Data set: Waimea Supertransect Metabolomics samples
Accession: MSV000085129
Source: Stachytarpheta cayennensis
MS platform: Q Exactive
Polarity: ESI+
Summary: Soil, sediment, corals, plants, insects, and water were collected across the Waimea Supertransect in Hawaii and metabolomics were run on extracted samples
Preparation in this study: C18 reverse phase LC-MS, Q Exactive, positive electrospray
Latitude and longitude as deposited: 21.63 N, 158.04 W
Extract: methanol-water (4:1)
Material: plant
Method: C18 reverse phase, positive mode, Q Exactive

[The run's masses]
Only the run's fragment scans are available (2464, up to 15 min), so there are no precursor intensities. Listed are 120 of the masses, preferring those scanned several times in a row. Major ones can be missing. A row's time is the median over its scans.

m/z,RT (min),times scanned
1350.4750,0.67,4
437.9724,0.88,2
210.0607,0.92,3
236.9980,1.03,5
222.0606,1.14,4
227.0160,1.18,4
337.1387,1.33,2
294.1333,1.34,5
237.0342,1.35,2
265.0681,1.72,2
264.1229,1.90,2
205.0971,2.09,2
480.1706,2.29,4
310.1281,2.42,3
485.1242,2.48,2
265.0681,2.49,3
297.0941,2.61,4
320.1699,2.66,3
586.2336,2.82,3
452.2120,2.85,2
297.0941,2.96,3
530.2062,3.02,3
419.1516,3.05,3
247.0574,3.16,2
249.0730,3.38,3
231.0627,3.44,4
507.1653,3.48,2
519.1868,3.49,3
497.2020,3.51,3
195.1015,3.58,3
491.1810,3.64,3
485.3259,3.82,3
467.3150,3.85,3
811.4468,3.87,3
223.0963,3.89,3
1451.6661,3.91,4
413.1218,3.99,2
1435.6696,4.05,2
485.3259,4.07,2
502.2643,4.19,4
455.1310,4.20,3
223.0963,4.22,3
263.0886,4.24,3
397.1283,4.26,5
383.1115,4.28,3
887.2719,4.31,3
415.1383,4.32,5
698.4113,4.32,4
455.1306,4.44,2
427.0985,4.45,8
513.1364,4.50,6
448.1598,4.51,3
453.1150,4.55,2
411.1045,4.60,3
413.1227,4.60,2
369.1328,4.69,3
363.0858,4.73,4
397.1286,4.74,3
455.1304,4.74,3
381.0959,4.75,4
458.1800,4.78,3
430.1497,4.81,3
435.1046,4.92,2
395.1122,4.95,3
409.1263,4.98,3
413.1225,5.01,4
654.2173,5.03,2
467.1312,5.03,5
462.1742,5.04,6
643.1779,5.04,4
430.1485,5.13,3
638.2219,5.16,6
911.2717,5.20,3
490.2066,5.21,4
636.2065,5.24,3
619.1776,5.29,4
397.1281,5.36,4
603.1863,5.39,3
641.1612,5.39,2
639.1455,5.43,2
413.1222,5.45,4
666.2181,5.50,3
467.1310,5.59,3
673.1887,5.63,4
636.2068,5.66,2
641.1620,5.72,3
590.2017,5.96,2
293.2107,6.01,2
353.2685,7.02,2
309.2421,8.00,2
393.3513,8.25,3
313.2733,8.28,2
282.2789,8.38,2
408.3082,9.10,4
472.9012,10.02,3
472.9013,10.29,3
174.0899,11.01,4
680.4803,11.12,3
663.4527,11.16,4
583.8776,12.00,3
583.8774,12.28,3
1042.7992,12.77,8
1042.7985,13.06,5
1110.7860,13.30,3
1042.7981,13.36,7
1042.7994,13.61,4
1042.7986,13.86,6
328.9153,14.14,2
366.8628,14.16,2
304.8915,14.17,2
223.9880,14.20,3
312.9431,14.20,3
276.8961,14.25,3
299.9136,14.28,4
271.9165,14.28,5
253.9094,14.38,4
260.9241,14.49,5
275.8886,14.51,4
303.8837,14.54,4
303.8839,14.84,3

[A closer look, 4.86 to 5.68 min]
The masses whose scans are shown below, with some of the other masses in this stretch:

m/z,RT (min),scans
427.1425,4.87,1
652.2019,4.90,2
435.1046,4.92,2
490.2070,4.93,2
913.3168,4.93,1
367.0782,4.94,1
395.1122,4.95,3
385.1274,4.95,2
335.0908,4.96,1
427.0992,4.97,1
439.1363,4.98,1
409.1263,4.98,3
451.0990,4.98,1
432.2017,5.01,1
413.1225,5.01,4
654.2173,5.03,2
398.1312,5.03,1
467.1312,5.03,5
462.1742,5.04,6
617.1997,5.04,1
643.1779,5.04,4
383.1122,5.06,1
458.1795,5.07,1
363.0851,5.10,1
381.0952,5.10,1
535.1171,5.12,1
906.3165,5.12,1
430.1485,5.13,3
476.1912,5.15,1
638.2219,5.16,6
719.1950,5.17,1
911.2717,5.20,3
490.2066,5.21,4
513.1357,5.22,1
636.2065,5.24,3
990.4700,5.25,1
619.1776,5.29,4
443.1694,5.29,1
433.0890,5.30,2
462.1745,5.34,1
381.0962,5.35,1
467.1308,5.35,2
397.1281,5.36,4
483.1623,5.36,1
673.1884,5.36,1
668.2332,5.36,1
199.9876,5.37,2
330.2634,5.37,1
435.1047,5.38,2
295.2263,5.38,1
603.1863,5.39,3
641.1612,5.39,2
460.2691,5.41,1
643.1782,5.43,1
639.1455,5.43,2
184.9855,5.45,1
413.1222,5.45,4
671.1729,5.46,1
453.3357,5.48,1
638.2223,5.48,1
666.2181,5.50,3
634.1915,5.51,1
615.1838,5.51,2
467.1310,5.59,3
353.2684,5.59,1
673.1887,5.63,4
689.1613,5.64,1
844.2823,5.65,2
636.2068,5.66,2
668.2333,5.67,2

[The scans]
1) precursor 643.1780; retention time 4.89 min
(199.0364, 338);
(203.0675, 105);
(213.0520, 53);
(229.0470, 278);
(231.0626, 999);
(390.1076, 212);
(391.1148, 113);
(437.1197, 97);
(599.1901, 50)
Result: Peaks explained: 231.0626 C11H12NaO4+, 229.0470 C11H10NaO4+, 199.0364 C10H8NaO3+. C33H32NaO12+; most likely C33H32O12 as [M+Na]+. No structure assigned.
Chance of each structure for C33H32O12 [M+Na]+:
COC(=O)C=Cc1ccc(OC(=Cc2ccc(OC(=Cc3ccc(OC)c(OC)c3)C(=O)OC)c(OC)c2)C(=O)O)c(OC)c1 (in silico) (0.06)
CCOC(=O)C=Cc1cc(OC)c(O)c(-c2cc(C=C(Oc3ccc(C=CC(=O)OC)cc3OC)C(=O)O)cc(OC)c2O)c1 (in silico) (0.06)
something else (0.88)

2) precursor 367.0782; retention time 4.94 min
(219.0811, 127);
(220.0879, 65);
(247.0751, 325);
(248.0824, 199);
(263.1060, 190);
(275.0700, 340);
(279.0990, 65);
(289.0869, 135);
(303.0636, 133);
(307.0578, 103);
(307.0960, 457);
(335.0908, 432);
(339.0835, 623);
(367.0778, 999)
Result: Fragment formulas: 339.0835 C17H16NaO6+, 275.0700 C18H11O3+. C18H16NaO7+; most likely C18H16O7 as [M+Na]+. No structure assigned.

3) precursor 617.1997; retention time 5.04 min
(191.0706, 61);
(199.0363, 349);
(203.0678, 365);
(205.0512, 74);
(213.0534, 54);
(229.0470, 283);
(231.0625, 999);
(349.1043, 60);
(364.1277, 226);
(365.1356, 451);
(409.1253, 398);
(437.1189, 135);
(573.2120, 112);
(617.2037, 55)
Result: Assigned ions: 409.1253 C21H22NaO7+, 365.1356 C20H22NaO5+, 231.0625 C11H12NaO4+, 229.0470 C11H10NaO4+, 203.0678 C10H12NaO3+, 199.0363 C10H8NaO3+. C32H34NaO11+; most likely C32H34O11 as [M+Na]+. No structure assigned.

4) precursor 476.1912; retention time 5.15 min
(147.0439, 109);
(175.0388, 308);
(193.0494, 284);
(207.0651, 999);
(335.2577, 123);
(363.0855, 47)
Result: Fragments: 207.0651 C11H11O4+, 175.0388 C10H7O3+. Level 4: C24H30NO9+.

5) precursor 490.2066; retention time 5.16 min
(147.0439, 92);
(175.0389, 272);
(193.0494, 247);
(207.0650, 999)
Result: Fragment formulas: 207.0650 C11H11O4+, 175.0389 C10H7O3+. Tentative composition C25H32NO9+.

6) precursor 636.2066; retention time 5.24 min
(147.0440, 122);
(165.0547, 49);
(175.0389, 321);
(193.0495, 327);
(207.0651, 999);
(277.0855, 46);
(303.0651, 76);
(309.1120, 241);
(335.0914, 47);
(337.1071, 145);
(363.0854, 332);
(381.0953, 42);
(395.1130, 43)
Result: Fragment formulas: 337.1071 C20H17O5+, 309.1120 C19H17O4+, 207.0651 C11H11O4+, 193.0495 C10H9O4+, 175.0389 C10H7O3+, 147.0440 C9H7O2+. C33H34NO12+; most likely C33H30O12 as [M+NH4]+. No structure assigned.

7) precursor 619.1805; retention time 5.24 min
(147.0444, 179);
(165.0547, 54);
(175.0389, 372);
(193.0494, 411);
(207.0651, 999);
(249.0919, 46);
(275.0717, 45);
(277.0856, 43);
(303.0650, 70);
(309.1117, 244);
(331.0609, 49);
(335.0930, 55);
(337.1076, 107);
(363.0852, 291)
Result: Elutes with scan 6, and the two masses fit one molecule, C33H30O12, as [M+NH4]+ there and [M+H]+ here. The ion is then C33H31O12+.

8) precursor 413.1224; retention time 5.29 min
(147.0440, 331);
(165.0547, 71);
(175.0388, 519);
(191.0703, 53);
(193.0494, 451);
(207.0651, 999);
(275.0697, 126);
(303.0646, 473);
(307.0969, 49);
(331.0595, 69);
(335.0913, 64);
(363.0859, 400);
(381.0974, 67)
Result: Assigned ions: 207.0651 C11H11O4+, 175.0388 C10H7O3+. Tentative composition C22H21O8+.

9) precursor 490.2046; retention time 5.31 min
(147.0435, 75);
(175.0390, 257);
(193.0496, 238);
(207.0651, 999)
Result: Fragments: 207.0651 C11H11O4+, 175.0390 C10H7O3+. Tentative composition C25H32NO9+.

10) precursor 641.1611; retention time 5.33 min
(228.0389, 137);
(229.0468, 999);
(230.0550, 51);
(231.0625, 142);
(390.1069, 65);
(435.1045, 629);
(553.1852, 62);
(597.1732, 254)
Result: Mass differences fit CO2 to 597.1732. Tentative composition C33H30NaO12+. This ion alone may not settle the call.

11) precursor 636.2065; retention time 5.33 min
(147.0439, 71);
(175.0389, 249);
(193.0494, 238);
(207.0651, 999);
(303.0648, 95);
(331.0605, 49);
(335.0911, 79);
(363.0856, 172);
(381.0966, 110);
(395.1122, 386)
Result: Fragment formulas: 395.1122 C22H19O7+, 381.0966 C21H17O7+, 303.0648 C19H11O4+, 207.0651 C11H11O4+, 193.0494 C10H9O4+, 175.0389 C10H7O3+. C33H34NO12+; most likely C33H30O12 as [M+NH4]+. No structure assigned.

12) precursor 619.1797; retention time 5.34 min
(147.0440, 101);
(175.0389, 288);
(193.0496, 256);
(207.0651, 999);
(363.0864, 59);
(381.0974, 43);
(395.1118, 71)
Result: Appears at about the same time as scan 6, and the two masses fit one molecule, C33H30O12, as [M+NH4]+ there and [M+H]+ here. So this ion is probably C33H31O12+.

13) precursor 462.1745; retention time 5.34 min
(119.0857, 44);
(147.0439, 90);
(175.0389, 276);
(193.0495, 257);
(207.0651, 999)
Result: Fragments: 207.0651 C11H11O4+, 193.0495 C10H9O4+, 175.0389 C10H7O3+. C23H28NO9+; most likely C23H24O9 as [M+NH4]+. No structure assigned.

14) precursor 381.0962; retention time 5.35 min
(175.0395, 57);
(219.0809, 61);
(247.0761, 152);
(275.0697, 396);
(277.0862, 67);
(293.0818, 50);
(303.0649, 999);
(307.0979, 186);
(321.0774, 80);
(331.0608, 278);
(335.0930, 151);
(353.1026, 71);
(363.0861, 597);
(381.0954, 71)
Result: Mass differences fit H2O to 363.0861. Fragment formulas: 363.0861 C21H15O6+, 303.0649 C19H11O4+, 275.0697 C18H11O3+. Tentative composition C21H17O7+.

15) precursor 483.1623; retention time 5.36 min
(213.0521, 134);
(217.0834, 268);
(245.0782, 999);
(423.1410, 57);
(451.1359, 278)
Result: Peaks explained: 451.1359 C23H24NaO8+, 245.0782 C12H14NaO4+, 217.0834 C11H14NaO3+, 213.0521 C11H10NaO3+. Tentative composition C24H28NaO9+.
Chance of each structure for C24H28O9 [M+Na]+:
COC(=O)C=CC1=CC2C(=O)C(OC)(OC)C1C(C(=O)OC)C2c1ccc(OC)c(OC)c1 (0.36)
something else (0.64)

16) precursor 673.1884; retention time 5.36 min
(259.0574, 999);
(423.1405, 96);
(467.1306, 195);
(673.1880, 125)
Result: Assigned ions: 467.1306 C23H24NaO9+, 259.0574 C12H12NaO5+. Tentative composition C34H34NaO13+.

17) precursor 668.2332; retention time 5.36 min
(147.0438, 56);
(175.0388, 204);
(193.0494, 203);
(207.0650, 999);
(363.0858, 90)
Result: Fragments: 207.0650 C11H11O4+, 193.0494 C10H9O4+, 175.0388 C10H7O3+. Tentative composition C34H38NO13+.

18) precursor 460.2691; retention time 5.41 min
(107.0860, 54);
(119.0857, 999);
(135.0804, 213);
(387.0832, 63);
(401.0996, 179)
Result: Tentative composition C26H38NO6+. A better scan would help confirm this.

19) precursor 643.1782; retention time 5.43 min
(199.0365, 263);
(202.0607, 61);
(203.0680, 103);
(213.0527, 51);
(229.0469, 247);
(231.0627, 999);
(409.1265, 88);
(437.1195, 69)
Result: Fragments: 231.0627 C11H12NaO4+, 229.0469 C11H10NaO4+, 203.0680 C10H12NaO3+, 199.0365 C10H8NaO3+. C33H32NaO12+; most likely C33H32O12 as [M+Na]+. No structure assigned.

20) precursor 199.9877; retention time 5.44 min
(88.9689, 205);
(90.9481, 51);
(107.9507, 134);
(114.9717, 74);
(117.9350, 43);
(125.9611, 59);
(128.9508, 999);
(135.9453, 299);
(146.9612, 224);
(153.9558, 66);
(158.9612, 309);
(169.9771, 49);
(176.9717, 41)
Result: Likely inorganic or metal-containing ion.

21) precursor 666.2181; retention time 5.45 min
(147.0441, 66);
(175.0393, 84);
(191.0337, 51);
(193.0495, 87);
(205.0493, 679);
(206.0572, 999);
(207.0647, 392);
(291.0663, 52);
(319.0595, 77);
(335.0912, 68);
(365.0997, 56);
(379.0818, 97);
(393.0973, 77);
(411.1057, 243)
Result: Tentative composition C34H36NO13+. This ion alone may not settle the call.

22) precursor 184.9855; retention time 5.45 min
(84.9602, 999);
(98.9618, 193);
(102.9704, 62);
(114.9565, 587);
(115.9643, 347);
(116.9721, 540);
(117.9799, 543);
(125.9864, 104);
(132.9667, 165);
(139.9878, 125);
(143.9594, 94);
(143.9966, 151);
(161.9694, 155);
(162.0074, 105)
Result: Likely inorganic or metal-containing ion.

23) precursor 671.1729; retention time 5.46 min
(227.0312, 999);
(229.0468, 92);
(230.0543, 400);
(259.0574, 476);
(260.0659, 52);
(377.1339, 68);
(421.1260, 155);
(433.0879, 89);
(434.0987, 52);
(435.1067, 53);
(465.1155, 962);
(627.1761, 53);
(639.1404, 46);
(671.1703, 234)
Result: Peaks explained: 465.1155 C23H22NaO9+, 421.1260 C22H22NaO7+, 259.0574 C12H12NaO5+, 227.0312 C11H8NaO4+. C34H32NaO13+; most likely C34H32O13 as [M+Na]+. No structure assigned.

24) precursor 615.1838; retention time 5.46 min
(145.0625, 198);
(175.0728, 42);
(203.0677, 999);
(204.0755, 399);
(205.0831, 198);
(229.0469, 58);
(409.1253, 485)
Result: Tentative composition C32H32NaO11+. A better scan would help confirm this.

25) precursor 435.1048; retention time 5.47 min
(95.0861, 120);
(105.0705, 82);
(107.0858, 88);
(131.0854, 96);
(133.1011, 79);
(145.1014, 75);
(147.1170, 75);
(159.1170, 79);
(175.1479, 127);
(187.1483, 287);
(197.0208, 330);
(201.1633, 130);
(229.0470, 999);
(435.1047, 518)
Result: Peaks explained: 229.0470 C11H10NaO4+, 197.0208 C10H6NaO3+, 131.0854 C10H11+, 107.0858 C8H11+, 105.0705 C8H9+, 95.0861 C7H11+. Tentative composition C22H20NaO8+.

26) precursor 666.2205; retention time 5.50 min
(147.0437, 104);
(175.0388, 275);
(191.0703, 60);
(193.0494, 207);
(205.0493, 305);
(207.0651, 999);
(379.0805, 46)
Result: Comes out with scan 23, and the two masses fit one molecule, C34H32O13, as [M+Na]+ there and [M+NH4]+ here. From this scan alone: Ranked ion formulas (unconfirmed): C33H37N3O10P+ 0.15.

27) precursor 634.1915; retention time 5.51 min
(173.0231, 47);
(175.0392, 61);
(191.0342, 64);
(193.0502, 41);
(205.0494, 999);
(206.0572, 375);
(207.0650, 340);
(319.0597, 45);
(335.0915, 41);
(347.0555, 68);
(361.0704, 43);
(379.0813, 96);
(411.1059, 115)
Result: Tentative composition C33H32NO12+.

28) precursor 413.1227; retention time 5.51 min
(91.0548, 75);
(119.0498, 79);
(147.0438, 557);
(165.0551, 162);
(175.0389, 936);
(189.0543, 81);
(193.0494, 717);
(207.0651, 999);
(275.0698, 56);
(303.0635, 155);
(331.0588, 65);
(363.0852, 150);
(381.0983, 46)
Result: Assigned product ions: 207.0651 C11H11O4+, 193.0494 C10H9O4+, 189.0543 C11H9O3+, 175.0389 C10H7O3+, 165.0551 C9H9O3+, 147.0438 C9H7O2+. Tentative composition C22H21O8+.

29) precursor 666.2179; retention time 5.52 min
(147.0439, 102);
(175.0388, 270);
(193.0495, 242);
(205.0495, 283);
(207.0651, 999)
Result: Elutes with scan 23, and together they fit one molecule, C34H32O13, as [M+Na]+ there and [M+NH4]+ here. The ion is then C34H36NO13+.

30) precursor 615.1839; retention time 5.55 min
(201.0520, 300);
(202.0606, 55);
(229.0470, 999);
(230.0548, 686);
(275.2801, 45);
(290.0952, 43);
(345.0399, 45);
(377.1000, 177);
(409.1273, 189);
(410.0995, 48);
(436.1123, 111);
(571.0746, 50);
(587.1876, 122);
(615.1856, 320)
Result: Assigned product ions: 409.1273 C21H22NaO7+, 377.1000 C20H18NaO6+, 229.0470 C11H10NaO4+, 201.0520 C10H10NaO3+. Tentative composition C32H32NaO11+.

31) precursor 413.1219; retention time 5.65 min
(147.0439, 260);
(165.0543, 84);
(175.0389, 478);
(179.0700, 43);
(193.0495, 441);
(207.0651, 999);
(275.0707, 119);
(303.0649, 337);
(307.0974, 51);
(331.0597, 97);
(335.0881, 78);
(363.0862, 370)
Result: Fragments: 363.0862 C21H15O6+, 303.0649 C19H11O4+, 207.0651 C11H11O4+, 193.0495 C10H9O4+, 175.0389 C10H7O3+, 147.0439 C9H7O2+. Tentative composition C22H21O8+.

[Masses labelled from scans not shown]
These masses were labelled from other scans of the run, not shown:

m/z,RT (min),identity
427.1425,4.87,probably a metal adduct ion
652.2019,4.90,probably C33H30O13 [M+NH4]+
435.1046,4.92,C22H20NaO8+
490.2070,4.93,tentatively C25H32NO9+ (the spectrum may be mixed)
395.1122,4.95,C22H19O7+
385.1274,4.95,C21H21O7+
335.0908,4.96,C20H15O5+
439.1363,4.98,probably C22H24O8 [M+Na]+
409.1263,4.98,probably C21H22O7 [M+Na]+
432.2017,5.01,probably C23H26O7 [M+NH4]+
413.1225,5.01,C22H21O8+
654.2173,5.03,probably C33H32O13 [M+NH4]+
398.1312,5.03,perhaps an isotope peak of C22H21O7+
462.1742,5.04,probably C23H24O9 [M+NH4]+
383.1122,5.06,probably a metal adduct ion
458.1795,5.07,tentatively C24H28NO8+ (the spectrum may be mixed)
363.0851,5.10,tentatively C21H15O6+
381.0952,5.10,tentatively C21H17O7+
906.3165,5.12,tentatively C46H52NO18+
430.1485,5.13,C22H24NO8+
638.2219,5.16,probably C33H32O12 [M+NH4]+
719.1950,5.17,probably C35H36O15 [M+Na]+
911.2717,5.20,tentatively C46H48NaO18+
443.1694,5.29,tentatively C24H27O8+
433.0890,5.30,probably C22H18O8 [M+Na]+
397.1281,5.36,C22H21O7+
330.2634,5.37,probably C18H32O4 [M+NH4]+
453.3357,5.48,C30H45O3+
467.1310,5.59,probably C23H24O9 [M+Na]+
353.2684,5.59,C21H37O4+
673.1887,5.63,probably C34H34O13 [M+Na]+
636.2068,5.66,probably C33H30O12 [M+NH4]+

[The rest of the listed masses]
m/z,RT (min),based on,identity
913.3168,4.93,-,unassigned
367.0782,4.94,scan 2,probably C18H16O7 [M+Na]+
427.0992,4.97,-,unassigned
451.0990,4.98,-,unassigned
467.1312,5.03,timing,probably [M+Na]+ of the molecule that gives 462.1742 (C23H24O9)
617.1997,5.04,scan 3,probably C32H34O11 [M+Na]+
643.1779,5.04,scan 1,probably C33H32O12 [M+Na]+
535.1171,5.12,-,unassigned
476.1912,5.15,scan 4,C24H30NO9+
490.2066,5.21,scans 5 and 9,tentatively C25H32NO9+
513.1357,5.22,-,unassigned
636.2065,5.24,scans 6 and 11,probably C33H30O12 [M+NH4]+
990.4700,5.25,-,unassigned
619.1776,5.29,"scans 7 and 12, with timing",probably [M+H]+ of the molecule that gives 636.2065 (C33H30O12)
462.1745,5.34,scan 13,probably C23H24O9 [M+NH4]+
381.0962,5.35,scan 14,tentatively C21H17O7+
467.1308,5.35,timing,probably [M+Na]+ of the molecule that gives 462.1745 (C23H24O9)
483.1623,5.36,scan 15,tentatively C24H28NaO9+
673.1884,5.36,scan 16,tentatively C34H34NaO13+
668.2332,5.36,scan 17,tentatively C34H38NO13+
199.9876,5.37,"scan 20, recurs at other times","probably an inorganic or metal-containing ion (perhaps background, or a peak's tail)"
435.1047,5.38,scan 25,tentatively C22H20NaO8+
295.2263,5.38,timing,probably [M+H-H2O]+ of the molecule that gives 330.2634 (C18H32O4)
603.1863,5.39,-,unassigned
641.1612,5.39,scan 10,tentatively C33H30NaO12+
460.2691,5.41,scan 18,tentatively C26H38NO6+
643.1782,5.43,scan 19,probably C33H32O12 [M+Na]+
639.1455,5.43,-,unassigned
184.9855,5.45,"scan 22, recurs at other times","probably an inorganic or metal-containing ion (perhaps background, or a peak's tail)"
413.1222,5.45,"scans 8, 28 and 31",tentatively C22H21O8+
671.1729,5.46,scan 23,probably C34H32O13 [M+Na]+
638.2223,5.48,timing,probably [M+NH4]+ of the molecule that gives 643.1782 (C33H32O12)
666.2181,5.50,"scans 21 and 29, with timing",probably [M+NH4]+ of the molecule that gives 671.1729 (C34H32O13)
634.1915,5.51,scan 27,tentatively C33H32NO12+
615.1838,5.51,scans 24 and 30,tentatively C32H32NaO11+
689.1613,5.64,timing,probably [M+K]+ of the molecule that gives 673.1887 (C34H34O13)
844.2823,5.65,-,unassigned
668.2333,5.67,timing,probably [M+NH4]+ of the molecule that gives 673.1887 (C34H34O13)

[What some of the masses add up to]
- At 5.04 min, 2 masses probably come from one molecule, C23H24O9: 462.1742 [M+NH4]+ and 467.1312 [M+Na]+.
- At 5.24 min, 2 masses probably come from one molecule, C33H30O12: 636.2065 [M+NH4]+ and 619.1776 [M+H]+.
- At 5.34 min, 2 masses probably come from one molecule, C23H24O9: 462.1745 [M+NH4]+ and 467.1308 [M+Na]+.
- At 5.37 min, 2 masses probably come from one molecule, C18H32O4: 330.2634 [M+NH4]+ and 295.2263 [M+H-H2O]+.
- At 5.43 min, 2 masses probably come from one molecule, C33H32O12: 643.1782 [M+Na]+ and 638.2223 [M+NH4]+.
- At 5.46 min, 2 masses probably come from one molecule, C34H32O13: 671.1729 [M+Na]+ and 666.2181 [M+NH4]+.
- At 5.63 min, 3 masses probably come from one molecule, C34H34O13: 673.1887 [M+Na]+, 668.2333 [M+NH4]+ and 689.1613 [M+K]+.